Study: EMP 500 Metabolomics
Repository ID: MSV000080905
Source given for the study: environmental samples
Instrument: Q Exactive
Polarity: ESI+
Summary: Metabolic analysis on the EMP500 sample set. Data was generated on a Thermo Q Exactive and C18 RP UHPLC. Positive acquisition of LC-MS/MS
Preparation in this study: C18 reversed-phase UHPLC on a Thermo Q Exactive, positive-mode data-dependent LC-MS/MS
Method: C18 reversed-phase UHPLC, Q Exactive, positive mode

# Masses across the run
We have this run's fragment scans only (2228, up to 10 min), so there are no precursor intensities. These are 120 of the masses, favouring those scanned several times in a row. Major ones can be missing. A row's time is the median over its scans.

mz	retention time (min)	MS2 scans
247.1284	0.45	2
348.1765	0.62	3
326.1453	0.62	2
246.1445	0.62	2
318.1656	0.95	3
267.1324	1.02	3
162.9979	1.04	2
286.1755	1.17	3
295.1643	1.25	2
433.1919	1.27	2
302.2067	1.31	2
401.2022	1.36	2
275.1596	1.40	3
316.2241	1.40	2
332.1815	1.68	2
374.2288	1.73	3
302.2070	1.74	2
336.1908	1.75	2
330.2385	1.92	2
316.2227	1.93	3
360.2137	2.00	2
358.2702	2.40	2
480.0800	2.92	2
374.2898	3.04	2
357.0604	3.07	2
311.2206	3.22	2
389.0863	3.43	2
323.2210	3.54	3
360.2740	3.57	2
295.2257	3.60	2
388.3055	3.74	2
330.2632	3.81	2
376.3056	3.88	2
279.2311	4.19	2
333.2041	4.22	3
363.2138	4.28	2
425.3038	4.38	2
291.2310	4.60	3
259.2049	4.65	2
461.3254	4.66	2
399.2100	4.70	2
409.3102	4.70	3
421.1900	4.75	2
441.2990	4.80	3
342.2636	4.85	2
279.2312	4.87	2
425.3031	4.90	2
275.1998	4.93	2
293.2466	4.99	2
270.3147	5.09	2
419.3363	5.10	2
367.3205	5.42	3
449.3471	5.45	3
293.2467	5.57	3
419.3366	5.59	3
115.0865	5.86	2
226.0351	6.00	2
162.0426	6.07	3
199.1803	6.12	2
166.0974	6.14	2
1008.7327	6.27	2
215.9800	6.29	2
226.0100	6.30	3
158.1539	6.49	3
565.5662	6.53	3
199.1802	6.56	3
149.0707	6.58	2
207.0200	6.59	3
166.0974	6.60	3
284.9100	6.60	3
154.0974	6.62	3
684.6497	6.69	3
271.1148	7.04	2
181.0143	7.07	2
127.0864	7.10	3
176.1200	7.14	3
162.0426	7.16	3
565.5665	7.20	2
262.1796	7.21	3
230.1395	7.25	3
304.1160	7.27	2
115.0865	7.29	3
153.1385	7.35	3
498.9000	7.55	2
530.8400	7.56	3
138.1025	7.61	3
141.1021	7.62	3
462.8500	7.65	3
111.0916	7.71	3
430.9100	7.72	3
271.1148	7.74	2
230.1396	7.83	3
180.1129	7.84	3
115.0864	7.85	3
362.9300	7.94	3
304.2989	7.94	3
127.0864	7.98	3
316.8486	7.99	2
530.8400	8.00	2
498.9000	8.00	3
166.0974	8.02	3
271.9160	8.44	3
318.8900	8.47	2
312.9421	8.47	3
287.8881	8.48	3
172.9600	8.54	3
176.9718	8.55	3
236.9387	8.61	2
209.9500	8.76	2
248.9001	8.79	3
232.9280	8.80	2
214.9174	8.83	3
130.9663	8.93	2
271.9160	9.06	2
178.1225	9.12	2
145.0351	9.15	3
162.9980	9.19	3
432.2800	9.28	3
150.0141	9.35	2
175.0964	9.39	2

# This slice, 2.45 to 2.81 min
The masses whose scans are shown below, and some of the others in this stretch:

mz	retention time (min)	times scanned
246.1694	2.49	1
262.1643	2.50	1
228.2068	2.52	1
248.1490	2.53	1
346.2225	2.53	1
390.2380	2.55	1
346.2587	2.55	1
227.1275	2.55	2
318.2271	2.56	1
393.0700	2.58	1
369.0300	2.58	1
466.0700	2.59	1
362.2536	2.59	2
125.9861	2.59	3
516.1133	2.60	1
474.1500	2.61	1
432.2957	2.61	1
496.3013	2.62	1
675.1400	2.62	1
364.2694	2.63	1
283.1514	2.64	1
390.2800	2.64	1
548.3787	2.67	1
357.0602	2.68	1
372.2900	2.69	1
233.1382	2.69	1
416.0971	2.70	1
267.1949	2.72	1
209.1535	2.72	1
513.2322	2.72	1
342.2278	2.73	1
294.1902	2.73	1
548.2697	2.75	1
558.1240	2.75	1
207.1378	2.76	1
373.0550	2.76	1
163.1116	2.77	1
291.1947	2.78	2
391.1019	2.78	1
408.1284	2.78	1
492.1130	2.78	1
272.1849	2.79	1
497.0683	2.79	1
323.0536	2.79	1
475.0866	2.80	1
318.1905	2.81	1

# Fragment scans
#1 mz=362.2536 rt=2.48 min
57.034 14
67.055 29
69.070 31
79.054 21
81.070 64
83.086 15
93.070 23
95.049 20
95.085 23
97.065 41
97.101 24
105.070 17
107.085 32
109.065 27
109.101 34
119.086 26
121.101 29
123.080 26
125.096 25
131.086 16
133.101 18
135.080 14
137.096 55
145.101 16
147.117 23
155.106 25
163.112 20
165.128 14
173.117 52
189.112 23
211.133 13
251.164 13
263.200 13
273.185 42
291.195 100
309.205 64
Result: Composition C18H36NO6+; not identified further.
Peak assignments:
57.034 C3H5O+
67.055 C5H7+
69.070 C5H9+
79.054 C6H7+
81.070 C6H9+
83.086 C6H11+
93.070 C7H9+
95.049 C6H7O+
95.085 C7H11+
97.065 C6H9O+
97.101 C7H13+
105.070 C8H9+
107.085 C8H11+
109.065 C7H9O+
109.101 C8H13+
119.086 C9H11+
121.101 C9H13+
123.080 C8H11O+
125.096 C8H13O+
131.086 C10H11+
133.101 C10H13+
135.080 C9H11O+
137.096 C9H13O+
145.101 C11H13+
147.117 C11H15+
155.106 C9H15O2+
163.112 C11H15O+
165.128 C11H17O+
173.117 C9H17O3+
189.112 C9H17O4+
251.164 C15H23O3+
263.200 C17H27O2+
273.185 C18H25O2+
291.195 C18H27O3+
309.205 C18H29O4+ loss of 2 H2O + NH3

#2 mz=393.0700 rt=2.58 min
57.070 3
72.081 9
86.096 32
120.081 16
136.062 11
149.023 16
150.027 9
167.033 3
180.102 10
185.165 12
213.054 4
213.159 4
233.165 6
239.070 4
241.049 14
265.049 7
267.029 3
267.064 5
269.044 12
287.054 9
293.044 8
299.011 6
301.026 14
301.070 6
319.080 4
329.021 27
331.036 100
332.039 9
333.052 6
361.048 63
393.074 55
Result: Fragments with one fitting formula: 120.081 C8H10N+, 86.096 C5H12N+, 72.081 C4H10N+. Commonly read as 120.081 (phenylalanine immonium), 86.096 (leucine or isoleucine immonium), though other structures fit. No confident formula. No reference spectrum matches.

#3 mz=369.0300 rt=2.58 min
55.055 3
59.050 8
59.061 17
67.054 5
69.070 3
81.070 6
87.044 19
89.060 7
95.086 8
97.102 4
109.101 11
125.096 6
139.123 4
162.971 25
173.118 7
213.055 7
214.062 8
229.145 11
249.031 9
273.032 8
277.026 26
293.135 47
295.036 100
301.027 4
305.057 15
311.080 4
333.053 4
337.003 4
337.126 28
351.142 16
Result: Fragments with one fitting formula: 109.101 C8H13+, 95.086 C7H11+, 89.060 C4H9O2+, 87.044 C4H7O2+, 81.070 C6H9+, 67.054 C5H7+, 59.061 C2H7N2+, 59.050 C3H7O+. No confident formula. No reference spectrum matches.

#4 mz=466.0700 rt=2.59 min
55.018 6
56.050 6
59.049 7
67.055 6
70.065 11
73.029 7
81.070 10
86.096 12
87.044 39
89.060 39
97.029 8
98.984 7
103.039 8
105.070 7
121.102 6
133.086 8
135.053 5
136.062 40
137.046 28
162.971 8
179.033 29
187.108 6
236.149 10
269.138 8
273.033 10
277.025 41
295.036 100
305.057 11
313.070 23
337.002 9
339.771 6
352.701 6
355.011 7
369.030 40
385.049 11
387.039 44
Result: Fragments with one fitting formula: 121.102 C9H13+, 105.070 C8H9+, 103.039 C4H7O3+, 97.029 C5H5O2+, 89.060 C4H9O2+, 87.044 C4H7O2+, 86.096 C5H12N+, 81.070 C6H9+, 73.029 C3H5O2+, 70.065 C4H8N+, 67.055 C5H7+, 59.049 C3H7O+, 56.050 C3H6N+, 55.018 C3H3O+. Commonly read as 89.060 (polyethylene glycol unit), though other structures fit. No confident formula. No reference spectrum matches.

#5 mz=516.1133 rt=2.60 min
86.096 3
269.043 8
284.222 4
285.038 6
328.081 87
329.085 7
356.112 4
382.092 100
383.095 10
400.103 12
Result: Tentative formulas, best first: C16H28N3O12P2+, score 0.21. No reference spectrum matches.

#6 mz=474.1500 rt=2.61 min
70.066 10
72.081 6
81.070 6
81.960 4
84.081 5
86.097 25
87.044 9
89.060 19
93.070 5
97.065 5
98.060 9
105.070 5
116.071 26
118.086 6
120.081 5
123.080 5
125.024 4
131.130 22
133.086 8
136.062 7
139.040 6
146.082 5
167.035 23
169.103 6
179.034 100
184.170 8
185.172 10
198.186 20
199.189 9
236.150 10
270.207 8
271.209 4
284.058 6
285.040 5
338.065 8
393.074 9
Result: Fragments with one fitting formula: 146.082 C6H12NO3+, 139.040 C7H7O3+, 131.130 C5H15N4+, 118.086 C5H12NO2+, 116.071 C5H10NO2+, 98.060 C5H8NO+, 89.060 C4H9O2+, 87.044 C4H7O2+, 86.097 C5H12N+, 84.081 C5H10N+, 81.070 C6H9+, 72.081 C4H10N+, 70.066 C4H8N+. Commonly read as 89.060 (polyethylene glycol unit), 86.097 (leucine or isoleucine immonium), though other structures fit. Tentative formulas, best first: C22H24N3O9+, score 0.16. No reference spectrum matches.

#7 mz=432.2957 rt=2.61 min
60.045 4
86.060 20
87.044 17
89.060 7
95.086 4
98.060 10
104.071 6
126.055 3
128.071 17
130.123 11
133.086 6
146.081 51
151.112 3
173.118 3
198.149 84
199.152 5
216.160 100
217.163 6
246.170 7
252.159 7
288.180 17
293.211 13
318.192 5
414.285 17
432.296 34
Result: Ion formula probably C22H42NO7+.
Peak assignments:
60.045 C2H6NO+
86.060 C4H8NO+
87.044 C4H7O2+
89.060 C4H9O2+
95.086 C7H11+
98.060 C5H8NO+
104.071 C4H10NO2+
128.071 C6H10NO2+
130.123 C7H16NO+
133.086 C6H13O3+
146.081 C6H12NO3+
198.149 C11H20NO2+
216.160 C11H22NO3+
246.170 C12H24NO4+
288.180 C14H26NO5+
318.192 C15H28NO6+
414.285 C22H40NO6+ loss of H2O
432.296 precursor

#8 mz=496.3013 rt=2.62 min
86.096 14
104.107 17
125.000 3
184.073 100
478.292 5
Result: [M+H]+ of PC 15:0, C23H46NO8P.
Peak assignments:
86.096 C5H12N+
104.107 C5H14NO+
184.073 C5H15NO4P+
478.292 C23H45NO7P+ loss of H2O

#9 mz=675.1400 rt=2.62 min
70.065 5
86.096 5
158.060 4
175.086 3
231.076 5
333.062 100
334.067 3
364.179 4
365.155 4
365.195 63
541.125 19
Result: Fragments with one fitting formula: 86.096 C5H12N+. Tentative formulas, best first: C28H27N4O16+, score 0.22. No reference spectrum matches.

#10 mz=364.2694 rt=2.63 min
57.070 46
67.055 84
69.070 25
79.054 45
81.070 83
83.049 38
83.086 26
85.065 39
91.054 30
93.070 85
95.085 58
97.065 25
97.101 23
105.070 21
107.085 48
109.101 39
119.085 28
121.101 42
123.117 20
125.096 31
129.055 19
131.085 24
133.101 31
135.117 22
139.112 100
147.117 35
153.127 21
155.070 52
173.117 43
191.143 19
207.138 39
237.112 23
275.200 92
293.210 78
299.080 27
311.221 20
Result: A weak lead: FA 18:1;O4, C18H34O6, [M+NH4]+.
Peak assignments:
57.070 C4H9+
67.055 C5H7+
69.070 C5H9+
79.054 C6H7+
81.070 C6H9+
83.049 C5H7O+
83.086 C6H11+
85.065 C5H9O+
91.054 C7H7+
93.070 C7H9+
95.085 C7H11+
97.065 C6H9O+
97.101 C7H13+
105.070 C8H9+
107.085 C8H11+
109.101 C8H13+
119.085 C9H11+
121.101 C9H13+
123.117 C9H15+
125.096 C8H13O+
129.055 C6H9O3+
131.085 C10H11+
133.101 C10H13+
135.117 C10H15+
139.112 C9H15O+
147.117 C11H15+
153.127 C10H17O+
155.070 C8H11O3+
173.117 C9H17O3+
191.143 C13H19O+
275.200 C18H27O2+
293.210 C18H29O3+
311.221 C18H31O4+ loss of 2 H2O + NH3

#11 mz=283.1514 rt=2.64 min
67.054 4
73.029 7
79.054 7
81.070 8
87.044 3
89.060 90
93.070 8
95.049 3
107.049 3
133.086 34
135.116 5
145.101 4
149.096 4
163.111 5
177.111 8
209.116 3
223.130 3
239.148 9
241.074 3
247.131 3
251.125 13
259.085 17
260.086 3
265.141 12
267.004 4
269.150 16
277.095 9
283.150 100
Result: Neutral losses: H2O to 265.141, CH4O to 251.125. Fragments with one fitting formula: 135.116 C10H15+, 93.070 C7H9+, 89.060 C4H9O2+, 81.070 C6H9+, 79.054 C6H7+, 73.029 C3H5O2+. Commonly read as 89.060 (polyethylene glycol unit), though other structures fit. Tentative formulas, best first: C13H24NaO5+, score 0.27. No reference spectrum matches.

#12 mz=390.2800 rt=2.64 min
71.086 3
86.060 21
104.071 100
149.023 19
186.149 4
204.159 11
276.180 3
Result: Fragments with one fitting formula: 104.071 C4H10NO2+, 86.060 C4H8NO+. No confident formula. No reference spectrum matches.

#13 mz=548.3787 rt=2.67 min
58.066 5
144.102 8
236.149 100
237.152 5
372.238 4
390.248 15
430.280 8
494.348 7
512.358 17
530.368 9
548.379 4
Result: C28H54NO9+; most likely C28H53NO9 as [M+H]+. No structure assigned.
Peak assignments:
58.066 C3H8N+
144.102 C7H14NO2+
236.149 C10H22NO5+
372.238 C19H34NO6+
390.248 C19H36NO7+
430.280 C22H40NO7+
494.348 C28H48NO6+ loss of 3 H2O
512.358 C28H50NO7+ loss of 2 H2O
530.368 C28H52NO8+ loss of H2O
548.379 precursor

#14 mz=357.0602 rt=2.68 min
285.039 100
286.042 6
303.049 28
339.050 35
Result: Composition C18H13O8+; not identified further.
Peak assignments:
285.039 C15H9O6+ loss of C3H4O2
303.049 C15H11O7+ loss of C3H2O
339.050 C18H11O7+ loss of H2O

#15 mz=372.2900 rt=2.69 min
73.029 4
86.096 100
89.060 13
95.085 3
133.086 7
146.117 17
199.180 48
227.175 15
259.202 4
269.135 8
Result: Fragments with one fitting formula: 133.086 C6H13O3+, 89.060 C4H9O2+, 86.096 C5H12N+. Commonly read as 86.096 (leucine or isoleucine immonium), though other structures fit. No confident formula. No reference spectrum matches.

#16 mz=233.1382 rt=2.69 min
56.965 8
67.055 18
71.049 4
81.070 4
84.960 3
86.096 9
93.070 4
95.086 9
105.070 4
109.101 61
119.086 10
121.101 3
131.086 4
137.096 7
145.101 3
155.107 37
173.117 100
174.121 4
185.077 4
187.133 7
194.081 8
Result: C11H21O5+; most likely C11H20O5 as [M+H]+. No structure assigned.
Peak assignments:
67.055 C5H7+
81.070 C6H9+
95.086 C7H11+
109.101 C8H13+
119.086 C9H11+
131.086 C10H11+
137.096 C9H13O+
155.107 C9H15O2+ loss of C2H6O3
173.117 C9H17O3+ loss of C2H4O2
187.133 C10H19O3+ loss of CH2O2

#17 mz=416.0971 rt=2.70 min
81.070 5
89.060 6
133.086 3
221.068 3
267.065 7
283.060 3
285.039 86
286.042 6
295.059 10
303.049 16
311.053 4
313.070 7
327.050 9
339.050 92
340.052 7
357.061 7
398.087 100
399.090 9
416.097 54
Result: Composition C20H18NO9+; not identified further.
Peak assignments:
81.070 C6H9+
89.060 C4H9O2+
267.065 C16H11O4+
285.039 C15H9O6+
295.059 C17H11O5+
303.049 C15H11O7+
313.070 C17H13O6+
327.050 C17H11O7+ loss of C3H7NO2
339.050 C18H11O7+ loss of C2H7NO2
357.061 C18H13O8+ loss of C2H5NO
398.087 C20H16NO8+ loss of H2O
416.097 precursor

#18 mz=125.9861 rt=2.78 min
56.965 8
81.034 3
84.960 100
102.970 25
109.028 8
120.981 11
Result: Probably not a sample metabolite as such: calcium adduct ion, CaC3H4NO2+.

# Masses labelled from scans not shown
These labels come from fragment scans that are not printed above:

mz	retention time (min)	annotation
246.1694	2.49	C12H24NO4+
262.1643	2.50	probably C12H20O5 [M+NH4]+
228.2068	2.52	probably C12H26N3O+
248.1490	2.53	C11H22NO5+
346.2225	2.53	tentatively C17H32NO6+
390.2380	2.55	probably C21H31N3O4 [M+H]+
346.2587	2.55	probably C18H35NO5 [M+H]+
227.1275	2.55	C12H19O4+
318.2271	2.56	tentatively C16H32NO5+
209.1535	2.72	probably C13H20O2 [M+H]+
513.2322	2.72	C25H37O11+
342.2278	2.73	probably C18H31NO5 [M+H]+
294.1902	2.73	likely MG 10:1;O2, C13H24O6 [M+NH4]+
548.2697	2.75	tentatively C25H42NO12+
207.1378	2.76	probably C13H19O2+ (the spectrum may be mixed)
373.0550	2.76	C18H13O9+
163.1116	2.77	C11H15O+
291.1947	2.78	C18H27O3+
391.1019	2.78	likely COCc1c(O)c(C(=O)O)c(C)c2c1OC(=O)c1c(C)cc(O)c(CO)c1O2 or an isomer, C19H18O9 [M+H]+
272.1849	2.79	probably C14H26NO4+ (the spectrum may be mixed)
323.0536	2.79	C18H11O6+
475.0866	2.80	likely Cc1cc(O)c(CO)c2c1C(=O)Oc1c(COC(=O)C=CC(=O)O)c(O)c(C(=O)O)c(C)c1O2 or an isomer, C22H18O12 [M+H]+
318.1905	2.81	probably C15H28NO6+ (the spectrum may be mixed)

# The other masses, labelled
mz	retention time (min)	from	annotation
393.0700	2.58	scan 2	unknown
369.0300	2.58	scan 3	unknown
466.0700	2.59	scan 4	unknown
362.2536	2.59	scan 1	C18H36NO6+
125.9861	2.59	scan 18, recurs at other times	probably a calcium adduct ion (perhaps background, or a peak's tail)
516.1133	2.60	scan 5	unknown
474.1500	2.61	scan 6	unknown
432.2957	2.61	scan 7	tentatively C22H42NO7+
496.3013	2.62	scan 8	PC 15:0, C23H46NO8P [M+H]+
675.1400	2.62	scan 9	unknown
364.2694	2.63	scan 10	tentatively FA 18:1;O4, C18H34O6 [M+NH4]+
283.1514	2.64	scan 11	unknown
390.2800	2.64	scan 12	unknown
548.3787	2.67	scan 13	probably C28H53NO9 [M+H]+
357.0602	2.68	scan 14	C18H13O8+
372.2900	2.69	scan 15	unknown
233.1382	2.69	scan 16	probably C11H20O5 [M+H]+
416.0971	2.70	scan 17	C20H18NO9+
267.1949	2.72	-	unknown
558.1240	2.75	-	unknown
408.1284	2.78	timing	probably [M+NH4]+ of the molecule that gives 391.1019 (C19H18O9)
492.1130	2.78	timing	probably [M+NH4]+ of the molecule that gives 475.0866 (C22H18O12)
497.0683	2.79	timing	probably [M+Na]+ of the molecule that gives 475.0866 (C22H18O12)

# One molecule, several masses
- At 2.78 min, 2 masses probably come from one molecule, likely COCc1c(O)c(C(=O)O)c(C)c2c1OC(=O)c1c(C)cc(O)c(CO)c1O2 or an isomer (C19H18O9): 391.1019 [M+H]+ and 408.1284 [M+NH4]+.
- At 2.80 min, 3 masses probably come from one molecule, likely Cc1cc(O)c(CO)c2c1C(=O)Oc1c(COC(=O)C=CC(=O)O)c(O)c(C(=O)O)c(C)c1O2 or an isomer (C22H18O12): 475.0866 [M+H]+, 497.0683 [M+Na]+ and 492.1130 [M+NH4]+.